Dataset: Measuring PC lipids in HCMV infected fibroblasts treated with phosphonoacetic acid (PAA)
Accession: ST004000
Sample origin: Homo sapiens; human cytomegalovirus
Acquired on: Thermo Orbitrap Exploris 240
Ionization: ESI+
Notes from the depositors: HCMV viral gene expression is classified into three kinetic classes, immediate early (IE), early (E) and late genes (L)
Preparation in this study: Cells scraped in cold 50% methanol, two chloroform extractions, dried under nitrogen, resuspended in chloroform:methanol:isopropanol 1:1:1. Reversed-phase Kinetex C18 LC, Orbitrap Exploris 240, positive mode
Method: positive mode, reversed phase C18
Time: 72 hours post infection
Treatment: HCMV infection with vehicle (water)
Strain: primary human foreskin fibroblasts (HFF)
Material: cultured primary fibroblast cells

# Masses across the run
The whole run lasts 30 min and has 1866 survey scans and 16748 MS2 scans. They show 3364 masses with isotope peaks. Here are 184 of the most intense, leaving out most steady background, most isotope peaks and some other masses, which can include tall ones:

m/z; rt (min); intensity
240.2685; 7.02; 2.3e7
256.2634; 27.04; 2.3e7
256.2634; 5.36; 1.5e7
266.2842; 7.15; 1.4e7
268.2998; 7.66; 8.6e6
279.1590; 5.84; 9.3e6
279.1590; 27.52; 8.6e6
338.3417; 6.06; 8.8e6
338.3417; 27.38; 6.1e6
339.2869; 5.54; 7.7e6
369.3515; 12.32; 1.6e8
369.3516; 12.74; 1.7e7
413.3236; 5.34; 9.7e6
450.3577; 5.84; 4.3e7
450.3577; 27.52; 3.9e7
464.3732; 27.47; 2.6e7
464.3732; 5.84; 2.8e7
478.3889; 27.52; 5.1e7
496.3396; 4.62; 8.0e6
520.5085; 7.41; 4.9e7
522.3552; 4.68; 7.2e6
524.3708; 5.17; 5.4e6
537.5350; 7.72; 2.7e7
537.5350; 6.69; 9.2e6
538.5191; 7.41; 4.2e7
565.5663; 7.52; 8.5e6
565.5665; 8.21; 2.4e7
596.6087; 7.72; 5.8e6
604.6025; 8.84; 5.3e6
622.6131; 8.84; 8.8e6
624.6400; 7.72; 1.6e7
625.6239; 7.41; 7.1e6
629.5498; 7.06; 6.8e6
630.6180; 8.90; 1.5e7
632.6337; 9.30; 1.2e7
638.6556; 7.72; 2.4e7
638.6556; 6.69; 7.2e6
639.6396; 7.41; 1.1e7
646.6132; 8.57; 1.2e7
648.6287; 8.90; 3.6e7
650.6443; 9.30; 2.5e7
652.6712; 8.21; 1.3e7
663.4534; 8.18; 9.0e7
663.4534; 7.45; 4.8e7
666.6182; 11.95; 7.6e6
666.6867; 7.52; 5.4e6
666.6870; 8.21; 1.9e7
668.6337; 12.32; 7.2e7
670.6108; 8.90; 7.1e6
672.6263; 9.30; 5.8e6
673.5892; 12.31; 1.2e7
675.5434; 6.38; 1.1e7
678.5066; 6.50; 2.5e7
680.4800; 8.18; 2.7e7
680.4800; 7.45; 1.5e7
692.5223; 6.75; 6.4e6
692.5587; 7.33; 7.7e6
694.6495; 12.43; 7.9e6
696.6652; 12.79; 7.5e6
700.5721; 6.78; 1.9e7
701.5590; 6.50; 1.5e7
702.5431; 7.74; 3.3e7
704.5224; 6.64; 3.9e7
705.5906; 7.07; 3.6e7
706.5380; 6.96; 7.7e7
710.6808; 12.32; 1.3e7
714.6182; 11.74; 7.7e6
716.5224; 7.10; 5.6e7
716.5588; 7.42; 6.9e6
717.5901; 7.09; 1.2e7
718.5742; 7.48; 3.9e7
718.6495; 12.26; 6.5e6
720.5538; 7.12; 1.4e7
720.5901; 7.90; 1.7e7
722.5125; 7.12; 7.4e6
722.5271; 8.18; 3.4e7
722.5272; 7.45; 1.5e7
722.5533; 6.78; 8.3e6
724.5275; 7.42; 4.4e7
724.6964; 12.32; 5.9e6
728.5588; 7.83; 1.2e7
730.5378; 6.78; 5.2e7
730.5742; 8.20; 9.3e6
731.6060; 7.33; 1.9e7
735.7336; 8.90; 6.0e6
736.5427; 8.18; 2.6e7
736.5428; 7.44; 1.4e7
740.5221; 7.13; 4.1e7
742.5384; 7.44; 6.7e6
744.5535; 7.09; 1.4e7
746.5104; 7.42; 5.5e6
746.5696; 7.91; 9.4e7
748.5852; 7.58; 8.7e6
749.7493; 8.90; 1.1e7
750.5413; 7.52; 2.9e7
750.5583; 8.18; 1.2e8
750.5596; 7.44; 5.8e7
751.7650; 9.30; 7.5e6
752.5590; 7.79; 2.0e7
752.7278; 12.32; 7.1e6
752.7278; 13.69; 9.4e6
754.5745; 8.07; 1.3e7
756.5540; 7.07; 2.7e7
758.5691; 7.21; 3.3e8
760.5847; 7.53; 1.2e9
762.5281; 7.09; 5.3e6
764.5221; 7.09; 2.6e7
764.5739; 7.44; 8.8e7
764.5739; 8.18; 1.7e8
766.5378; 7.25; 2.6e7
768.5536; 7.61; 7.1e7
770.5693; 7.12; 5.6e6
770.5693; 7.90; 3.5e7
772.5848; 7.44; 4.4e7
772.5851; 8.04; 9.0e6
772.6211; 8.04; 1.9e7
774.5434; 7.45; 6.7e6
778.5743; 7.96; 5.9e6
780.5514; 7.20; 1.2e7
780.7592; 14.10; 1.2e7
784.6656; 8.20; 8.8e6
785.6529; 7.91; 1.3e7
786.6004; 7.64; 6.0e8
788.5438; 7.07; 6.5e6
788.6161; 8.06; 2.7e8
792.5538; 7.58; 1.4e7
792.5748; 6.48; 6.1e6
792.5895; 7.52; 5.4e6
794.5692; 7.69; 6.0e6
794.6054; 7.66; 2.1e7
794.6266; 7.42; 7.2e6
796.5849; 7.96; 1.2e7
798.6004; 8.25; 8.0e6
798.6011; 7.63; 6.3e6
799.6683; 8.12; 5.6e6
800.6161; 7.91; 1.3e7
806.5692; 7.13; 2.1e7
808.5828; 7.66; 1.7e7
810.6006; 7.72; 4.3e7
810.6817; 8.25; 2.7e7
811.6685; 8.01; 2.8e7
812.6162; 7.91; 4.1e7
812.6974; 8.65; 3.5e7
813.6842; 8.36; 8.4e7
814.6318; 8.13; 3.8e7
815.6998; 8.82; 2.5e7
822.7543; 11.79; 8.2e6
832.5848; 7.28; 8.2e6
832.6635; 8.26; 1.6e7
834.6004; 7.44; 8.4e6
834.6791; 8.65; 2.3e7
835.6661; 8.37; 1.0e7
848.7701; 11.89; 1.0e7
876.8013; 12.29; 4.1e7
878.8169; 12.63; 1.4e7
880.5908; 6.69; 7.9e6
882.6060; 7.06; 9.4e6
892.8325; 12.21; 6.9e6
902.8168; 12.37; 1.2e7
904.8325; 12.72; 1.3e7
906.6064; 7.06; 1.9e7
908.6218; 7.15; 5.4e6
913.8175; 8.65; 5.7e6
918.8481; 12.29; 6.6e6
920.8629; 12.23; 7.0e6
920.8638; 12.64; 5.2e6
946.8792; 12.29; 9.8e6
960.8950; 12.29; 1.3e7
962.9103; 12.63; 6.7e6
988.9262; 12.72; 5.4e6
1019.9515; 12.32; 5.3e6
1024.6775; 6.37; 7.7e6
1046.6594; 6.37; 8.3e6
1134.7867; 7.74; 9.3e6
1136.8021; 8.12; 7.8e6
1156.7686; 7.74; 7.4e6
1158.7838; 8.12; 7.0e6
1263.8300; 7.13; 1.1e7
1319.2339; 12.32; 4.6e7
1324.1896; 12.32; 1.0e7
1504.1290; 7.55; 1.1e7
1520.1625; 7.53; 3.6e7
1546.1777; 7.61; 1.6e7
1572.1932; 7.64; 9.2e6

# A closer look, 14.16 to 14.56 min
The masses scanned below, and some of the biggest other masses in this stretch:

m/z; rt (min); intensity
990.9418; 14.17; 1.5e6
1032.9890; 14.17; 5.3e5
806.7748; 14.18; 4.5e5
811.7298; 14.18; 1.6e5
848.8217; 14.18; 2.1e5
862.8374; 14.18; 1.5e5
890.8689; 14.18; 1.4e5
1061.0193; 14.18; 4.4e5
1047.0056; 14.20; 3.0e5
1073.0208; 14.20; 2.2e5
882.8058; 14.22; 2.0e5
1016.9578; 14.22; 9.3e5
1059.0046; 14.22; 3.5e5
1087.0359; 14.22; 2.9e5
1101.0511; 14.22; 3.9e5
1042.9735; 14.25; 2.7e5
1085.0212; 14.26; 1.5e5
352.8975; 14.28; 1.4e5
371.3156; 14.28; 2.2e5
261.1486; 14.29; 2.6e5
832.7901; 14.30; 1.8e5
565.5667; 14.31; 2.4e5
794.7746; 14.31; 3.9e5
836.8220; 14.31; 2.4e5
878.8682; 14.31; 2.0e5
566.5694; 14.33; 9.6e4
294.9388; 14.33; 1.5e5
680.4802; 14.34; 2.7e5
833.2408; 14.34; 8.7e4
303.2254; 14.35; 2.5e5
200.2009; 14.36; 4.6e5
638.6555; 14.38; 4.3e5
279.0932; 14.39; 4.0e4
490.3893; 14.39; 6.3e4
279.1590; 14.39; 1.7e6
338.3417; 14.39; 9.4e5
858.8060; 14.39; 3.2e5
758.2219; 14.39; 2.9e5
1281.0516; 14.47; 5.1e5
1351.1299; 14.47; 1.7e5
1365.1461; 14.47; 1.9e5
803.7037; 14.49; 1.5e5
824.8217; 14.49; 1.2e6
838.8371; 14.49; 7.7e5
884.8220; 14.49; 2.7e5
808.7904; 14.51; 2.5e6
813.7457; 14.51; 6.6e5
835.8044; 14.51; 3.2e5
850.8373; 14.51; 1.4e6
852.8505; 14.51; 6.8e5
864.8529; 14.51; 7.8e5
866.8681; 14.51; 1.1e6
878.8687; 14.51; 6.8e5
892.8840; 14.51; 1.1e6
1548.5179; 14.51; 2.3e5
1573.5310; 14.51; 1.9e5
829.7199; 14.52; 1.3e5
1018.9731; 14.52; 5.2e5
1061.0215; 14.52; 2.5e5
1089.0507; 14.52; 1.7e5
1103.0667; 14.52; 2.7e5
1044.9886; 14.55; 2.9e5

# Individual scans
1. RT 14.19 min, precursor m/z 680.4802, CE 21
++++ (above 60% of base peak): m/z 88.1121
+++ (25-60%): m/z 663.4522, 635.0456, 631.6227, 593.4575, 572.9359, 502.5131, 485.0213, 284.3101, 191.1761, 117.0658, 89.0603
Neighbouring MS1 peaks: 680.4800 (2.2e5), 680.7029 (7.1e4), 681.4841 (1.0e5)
Ion formula C42H67NO4P+; adduct and structure open. Another ion of the same compound would help confirm this.

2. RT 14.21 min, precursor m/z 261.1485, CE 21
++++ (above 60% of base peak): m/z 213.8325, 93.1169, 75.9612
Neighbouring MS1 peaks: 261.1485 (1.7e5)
Ion formula C16H21O3+; adduct and structure open. Another ion of the same compound would help confirm this.

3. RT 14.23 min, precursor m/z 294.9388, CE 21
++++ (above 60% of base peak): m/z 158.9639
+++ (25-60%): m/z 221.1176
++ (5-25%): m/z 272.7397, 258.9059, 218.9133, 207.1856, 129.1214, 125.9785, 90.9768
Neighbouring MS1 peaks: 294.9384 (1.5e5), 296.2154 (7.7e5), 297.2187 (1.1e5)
Likely salt cluster ion.

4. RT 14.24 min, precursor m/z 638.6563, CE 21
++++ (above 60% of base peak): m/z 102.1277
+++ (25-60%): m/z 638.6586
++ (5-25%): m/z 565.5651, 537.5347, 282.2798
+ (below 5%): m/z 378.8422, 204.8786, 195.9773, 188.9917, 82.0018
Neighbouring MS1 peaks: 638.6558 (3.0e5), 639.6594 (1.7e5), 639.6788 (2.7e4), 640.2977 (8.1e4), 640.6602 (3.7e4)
Candidate ion formulas, none certain: C40H84N3O2+ 0.33.

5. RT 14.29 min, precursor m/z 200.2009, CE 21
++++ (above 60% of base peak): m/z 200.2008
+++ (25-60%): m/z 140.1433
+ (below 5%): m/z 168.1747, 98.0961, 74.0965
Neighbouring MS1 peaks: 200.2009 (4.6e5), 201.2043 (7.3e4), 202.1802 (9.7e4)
C12H26NO+; most likely C12H25NO as [M+H]+. No structure assigned.
Peak formulas, by exact mass:
- 200.2008: C12H26NO+ precursor
- 140.1433: C9H18N+ loss of C3H8O

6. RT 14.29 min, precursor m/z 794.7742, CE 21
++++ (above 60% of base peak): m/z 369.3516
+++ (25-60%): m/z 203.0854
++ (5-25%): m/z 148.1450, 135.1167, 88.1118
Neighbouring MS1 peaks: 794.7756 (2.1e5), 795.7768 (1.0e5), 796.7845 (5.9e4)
No annotation.

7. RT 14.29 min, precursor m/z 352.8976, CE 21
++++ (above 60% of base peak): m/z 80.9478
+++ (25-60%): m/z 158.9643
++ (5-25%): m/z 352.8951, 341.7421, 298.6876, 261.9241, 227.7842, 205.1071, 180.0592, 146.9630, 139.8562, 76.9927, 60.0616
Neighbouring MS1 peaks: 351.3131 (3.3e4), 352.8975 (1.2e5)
Likely inorganic or metal-containing ion.

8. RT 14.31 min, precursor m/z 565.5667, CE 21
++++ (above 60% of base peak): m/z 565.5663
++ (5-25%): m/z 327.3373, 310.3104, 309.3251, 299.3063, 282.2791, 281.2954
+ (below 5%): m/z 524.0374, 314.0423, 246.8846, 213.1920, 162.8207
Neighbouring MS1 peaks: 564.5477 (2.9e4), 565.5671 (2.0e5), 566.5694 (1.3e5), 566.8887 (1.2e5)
[M+H]+ of C36H72N2O2; probably N-[2-(hexadecanoylamino)ethyl]octadecanamide, CCCCCCCCCCCCCCCCCC(=O)NCCNC(=O)CCCCCCCCCCCCCCC or a near isomer.
Peak formulas, by exact mass:
- 565.5663: C36H73N2O2+ precursor
- 327.3373: C20H43N2O+
- 310.3104: C20H40NO+
- 299.3063: C18H39N2O+
- 282.2791: C18H36NO+
- 281.2954: C18H37N2+

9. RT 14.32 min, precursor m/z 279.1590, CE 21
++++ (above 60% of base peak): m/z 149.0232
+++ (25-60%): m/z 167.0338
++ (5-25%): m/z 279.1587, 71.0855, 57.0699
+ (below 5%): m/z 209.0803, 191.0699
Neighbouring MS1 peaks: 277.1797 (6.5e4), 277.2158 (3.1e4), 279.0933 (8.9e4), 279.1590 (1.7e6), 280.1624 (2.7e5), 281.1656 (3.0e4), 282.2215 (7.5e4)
[M+H]+ of C16H22O4; best candidate, uncertain: MEHP, CCCCC(CC)COC(=O)c1ccccc1C(=O)O. Class: Benzene and substituted derivatives.
Peak formulas, by exact mass:
- 279.1587: C16H23O4+ precursor
- 167.0338: C8H7O4+
- 149.0232: C8H5O3+
- 71.0855: C5H11+
- 57.0699: C4H9+
Candidates for C16H22O4 [M+H]+, with the chance of each:
- MEHP, CCCCC(CC)COC(=O)c1ccccc1C(=O)O (0.67)
- Octyl hydrogen phthalate, CCCCCCCCOC(=O)c1ccccc1C(=O)O (0.04)
- none of these (0.29)

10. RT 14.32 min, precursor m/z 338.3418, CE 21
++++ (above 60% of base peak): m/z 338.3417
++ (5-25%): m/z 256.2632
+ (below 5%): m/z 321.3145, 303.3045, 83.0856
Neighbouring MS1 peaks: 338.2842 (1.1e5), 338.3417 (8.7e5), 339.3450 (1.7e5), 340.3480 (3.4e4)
C22H44NO+; most likely C22H43NO as [M+H]+. No structure assigned.
Peak formulas, by exact mass:
- 338.3417: C22H44NO+ precursor
- 321.3145: C22H41O+ loss of NH3
- 303.3045: C22H39+ loss of H2O + NH3
- 256.2632: C16H34NO+ loss of C6H10
- 83.0856: C6H11+
Candidates for C22H43NO [M+H]+, with the chance of each:
- N-cyclohexylhexadecanamide, CCCCCCCCCCCCCCCC(=O)NC1CCCCC1 (0.11)
- none of these (0.89)

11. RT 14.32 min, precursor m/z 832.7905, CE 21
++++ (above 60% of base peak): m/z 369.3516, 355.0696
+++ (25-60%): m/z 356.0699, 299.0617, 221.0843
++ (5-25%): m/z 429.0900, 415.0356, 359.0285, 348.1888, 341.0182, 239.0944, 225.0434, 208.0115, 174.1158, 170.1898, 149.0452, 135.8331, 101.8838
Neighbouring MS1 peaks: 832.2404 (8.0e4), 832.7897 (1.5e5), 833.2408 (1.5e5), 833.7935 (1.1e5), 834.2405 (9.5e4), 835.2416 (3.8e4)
Likely siloxane background ion. The spectrum may be mixed.

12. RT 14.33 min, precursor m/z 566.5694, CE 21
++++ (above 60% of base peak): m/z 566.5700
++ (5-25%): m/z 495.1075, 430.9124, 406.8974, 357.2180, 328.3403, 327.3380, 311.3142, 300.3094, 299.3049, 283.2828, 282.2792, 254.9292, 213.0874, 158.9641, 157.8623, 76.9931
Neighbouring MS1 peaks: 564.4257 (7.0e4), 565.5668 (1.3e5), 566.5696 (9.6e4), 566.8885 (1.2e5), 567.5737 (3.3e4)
Ion formula C36H73N2O2+; adduct and structure open. What was isolated is the M+1 isotope of that ion. The spectrum may be mixed.

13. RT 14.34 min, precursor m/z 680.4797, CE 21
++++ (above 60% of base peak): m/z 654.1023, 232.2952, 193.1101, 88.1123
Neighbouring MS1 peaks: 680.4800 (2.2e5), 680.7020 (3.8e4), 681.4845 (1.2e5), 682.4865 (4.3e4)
Ion formula C42H67NO4P+; adduct and structure open. Another ion of the same compound would help confirm this.

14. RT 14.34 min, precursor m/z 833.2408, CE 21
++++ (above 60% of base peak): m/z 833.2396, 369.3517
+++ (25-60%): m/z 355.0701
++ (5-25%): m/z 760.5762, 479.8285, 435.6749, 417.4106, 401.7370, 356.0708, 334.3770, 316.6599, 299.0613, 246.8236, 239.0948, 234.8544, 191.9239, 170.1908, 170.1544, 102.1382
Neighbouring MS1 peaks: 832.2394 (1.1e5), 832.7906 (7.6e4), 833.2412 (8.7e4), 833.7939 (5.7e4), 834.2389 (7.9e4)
Likely siloxane background ion. This scan alone may not settle the call. The spectrum may be mixed.

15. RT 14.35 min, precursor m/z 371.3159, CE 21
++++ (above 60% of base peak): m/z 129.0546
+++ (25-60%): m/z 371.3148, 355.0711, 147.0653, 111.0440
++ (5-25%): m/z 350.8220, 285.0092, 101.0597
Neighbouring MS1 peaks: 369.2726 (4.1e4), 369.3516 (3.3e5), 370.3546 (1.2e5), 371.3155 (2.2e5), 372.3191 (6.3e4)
Likely Di(2-ethylhexyl) adipate, CCCCC(CC)COC(=O)CCCCC(=O)OCC(CC)CCCC (C22H42O4, [M+H]+). Class: Fatty Acyls.
Peak formulas, by exact mass:
- 371.3148: C22H43O4+ precursor
- 147.0653: C6H11O4+
- 129.0546: C6H9O3+
- 111.0440: C6H7O2+
- 101.0597: C5H9O2+
Candidates for C22H42O4 [M+H]+, with the chance of each:
- Di(2-ethylhexyl) adipate, CCCCC(CC)COC(=O)CCCCC(=O)OCC(CC)CCCC (0.75)
- Dioctyl adipate, CCCCCCCCOC(=O)CCCCC(=O)OCCCCCCCC (0.07)
- none of these (0.18)

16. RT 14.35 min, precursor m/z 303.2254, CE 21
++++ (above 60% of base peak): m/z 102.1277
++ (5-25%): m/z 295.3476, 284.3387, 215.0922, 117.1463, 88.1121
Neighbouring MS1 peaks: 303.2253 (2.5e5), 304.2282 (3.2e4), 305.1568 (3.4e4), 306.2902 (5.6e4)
Unknown.

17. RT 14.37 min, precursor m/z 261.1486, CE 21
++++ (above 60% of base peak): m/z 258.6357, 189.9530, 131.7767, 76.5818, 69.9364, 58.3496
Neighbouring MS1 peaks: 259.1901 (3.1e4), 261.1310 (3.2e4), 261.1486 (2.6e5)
Ion formula C16H21O3+; adduct and structure open. Another ion of the same compound would help confirm this.

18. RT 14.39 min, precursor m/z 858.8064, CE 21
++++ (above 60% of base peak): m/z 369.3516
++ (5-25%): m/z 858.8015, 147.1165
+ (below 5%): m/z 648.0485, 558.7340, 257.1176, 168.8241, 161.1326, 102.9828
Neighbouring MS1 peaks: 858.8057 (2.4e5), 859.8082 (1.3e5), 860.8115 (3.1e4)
A weak lead: CE 32:4, C59H100O2, [M+NH4]+.
Peak formulas, by exact mass:
- 858.8015: C59H104NO2+ precursor
- 369.3516: C27H45+
- 161.1326: C12H17+
- 147.1165: C11H15+

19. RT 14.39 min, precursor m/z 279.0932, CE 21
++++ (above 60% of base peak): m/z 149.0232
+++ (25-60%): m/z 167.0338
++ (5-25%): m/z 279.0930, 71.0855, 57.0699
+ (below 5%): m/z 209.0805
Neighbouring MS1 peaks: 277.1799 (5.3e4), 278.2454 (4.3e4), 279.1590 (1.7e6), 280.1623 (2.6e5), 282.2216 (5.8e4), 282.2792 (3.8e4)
Not annotated. The spectrum may be mixed.

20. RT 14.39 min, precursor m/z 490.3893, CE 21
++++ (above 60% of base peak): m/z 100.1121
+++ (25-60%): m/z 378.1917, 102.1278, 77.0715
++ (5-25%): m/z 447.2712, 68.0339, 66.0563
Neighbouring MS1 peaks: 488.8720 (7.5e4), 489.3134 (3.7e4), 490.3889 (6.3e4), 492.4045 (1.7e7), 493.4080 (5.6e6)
Best ion formula, uncertain: C30H52NO4+.

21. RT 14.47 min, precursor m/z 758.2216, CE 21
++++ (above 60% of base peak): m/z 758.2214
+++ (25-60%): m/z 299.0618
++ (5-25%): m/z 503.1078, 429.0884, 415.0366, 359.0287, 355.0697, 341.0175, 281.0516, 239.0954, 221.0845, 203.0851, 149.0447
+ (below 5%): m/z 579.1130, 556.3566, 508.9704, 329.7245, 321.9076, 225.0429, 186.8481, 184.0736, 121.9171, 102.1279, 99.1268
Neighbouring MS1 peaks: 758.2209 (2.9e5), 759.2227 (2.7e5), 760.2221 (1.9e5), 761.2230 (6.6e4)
Unassigned.

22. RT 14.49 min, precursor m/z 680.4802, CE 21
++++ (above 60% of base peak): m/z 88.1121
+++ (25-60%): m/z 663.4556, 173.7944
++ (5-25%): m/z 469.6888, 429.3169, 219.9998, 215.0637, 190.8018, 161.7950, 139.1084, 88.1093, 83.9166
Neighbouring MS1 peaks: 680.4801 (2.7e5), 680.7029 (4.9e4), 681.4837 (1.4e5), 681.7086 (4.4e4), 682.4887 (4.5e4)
Ion formula C42H67NO4P+; adduct and structure open. Another ion of the same compound would help confirm this.

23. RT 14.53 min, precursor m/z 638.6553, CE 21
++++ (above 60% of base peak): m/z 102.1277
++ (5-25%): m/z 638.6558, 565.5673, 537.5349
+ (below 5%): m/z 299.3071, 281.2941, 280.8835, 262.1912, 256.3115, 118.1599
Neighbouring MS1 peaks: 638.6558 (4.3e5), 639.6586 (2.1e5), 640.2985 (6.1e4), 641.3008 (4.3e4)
Candidate ion formulas, none certain: C40H84N3O2+ 0.42.

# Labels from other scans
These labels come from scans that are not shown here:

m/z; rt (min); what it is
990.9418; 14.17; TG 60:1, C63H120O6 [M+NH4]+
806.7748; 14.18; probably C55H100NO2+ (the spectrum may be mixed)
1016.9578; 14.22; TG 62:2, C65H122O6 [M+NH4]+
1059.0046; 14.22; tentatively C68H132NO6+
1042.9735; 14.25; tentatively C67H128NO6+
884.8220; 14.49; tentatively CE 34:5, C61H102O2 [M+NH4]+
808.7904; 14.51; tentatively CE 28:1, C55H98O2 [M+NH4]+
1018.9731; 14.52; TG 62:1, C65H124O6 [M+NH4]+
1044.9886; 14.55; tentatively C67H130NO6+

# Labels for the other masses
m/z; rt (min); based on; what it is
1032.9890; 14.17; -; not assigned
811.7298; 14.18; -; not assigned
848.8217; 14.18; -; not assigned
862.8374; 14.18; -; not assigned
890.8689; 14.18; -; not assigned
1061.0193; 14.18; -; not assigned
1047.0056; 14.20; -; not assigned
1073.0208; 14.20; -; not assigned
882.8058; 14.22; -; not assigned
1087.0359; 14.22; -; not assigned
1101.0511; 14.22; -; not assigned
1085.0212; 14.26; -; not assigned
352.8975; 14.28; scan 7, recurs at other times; probably an inorganic or metal-containing ion (perhaps background, or a peak's tail)
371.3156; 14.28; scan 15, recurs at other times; likely Di(2-ethylhexyl) adipate, C22H42O4 [M+H]+, usually a lab contaminant (perhaps background, or a peak's tail)
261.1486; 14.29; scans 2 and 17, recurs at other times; probably C16H21O3+ (perhaps background, or a peak's tail)
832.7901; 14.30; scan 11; probably a siloxane background ion
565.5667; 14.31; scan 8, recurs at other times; likely N-[2-(hexadecanoylamino)ethyl]octadecanamide or an isomer, C36H72N2O2 [M+H]+, usually a lab contaminant (perhaps background, or a peak's tail)
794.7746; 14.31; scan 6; not assigned
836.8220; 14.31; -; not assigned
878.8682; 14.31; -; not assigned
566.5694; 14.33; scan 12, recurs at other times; perhaps an isotope peak of C36H73N2O2+ (perhaps background, or a peak's tail)
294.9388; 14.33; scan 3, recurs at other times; probably a salt cluster ion (perhaps background, or a peak's tail)
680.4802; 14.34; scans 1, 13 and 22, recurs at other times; probably C42H67NO4P+ (perhaps background, or a peak's tail)
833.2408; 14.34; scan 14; probably a siloxane background ion
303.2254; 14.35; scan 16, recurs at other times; not assigned (perhaps background, or a peak's tail)
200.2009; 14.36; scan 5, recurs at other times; probably C12H25NO [M+H]+ (perhaps background, or a peak's tail)
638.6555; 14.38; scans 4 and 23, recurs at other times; not assigned (perhaps background, or a peak's tail)
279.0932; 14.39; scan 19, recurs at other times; not assigned (perhaps background, or a peak's tail)
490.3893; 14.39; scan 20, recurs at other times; tentatively C30H52NO4+ (perhaps background, or a peak's tail)
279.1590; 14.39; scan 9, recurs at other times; tentatively MEHP, C16H22O4 [M+H]+, usually a lab contaminant (perhaps background, or a peak's tail)
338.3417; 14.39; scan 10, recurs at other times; probably C22H43NO [M+H]+ (perhaps background, or a peak's tail)
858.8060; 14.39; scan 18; tentatively CE 32:4, C59H100O2 [M+NH4]+
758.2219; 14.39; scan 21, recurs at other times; not assigned (perhaps background, or a peak's tail)
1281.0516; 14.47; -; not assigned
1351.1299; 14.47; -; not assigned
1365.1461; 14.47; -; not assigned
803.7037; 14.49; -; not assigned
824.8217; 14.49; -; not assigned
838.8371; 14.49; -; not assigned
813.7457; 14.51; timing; probably [M+Na]+ of the molecule that gives 808.7904 (tentatively CE 28:1)
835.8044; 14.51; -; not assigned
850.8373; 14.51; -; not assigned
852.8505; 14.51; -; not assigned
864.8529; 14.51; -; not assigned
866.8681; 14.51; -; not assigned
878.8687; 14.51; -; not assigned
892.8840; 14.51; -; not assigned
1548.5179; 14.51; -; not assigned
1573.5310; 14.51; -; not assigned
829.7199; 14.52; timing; probably [M+K]+ of the molecule that gives 808.7904 (tentatively CE 28:1)
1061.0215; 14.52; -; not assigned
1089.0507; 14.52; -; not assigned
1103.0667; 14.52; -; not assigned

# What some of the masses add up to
- At 14.51 min, 3 masses probably come from one molecule, tentatively CE 28:1 (C55H98O2): 808.7904 [M+NH4]+, 813.7457 [M+Na]+ and 829.7199 [M+K]+.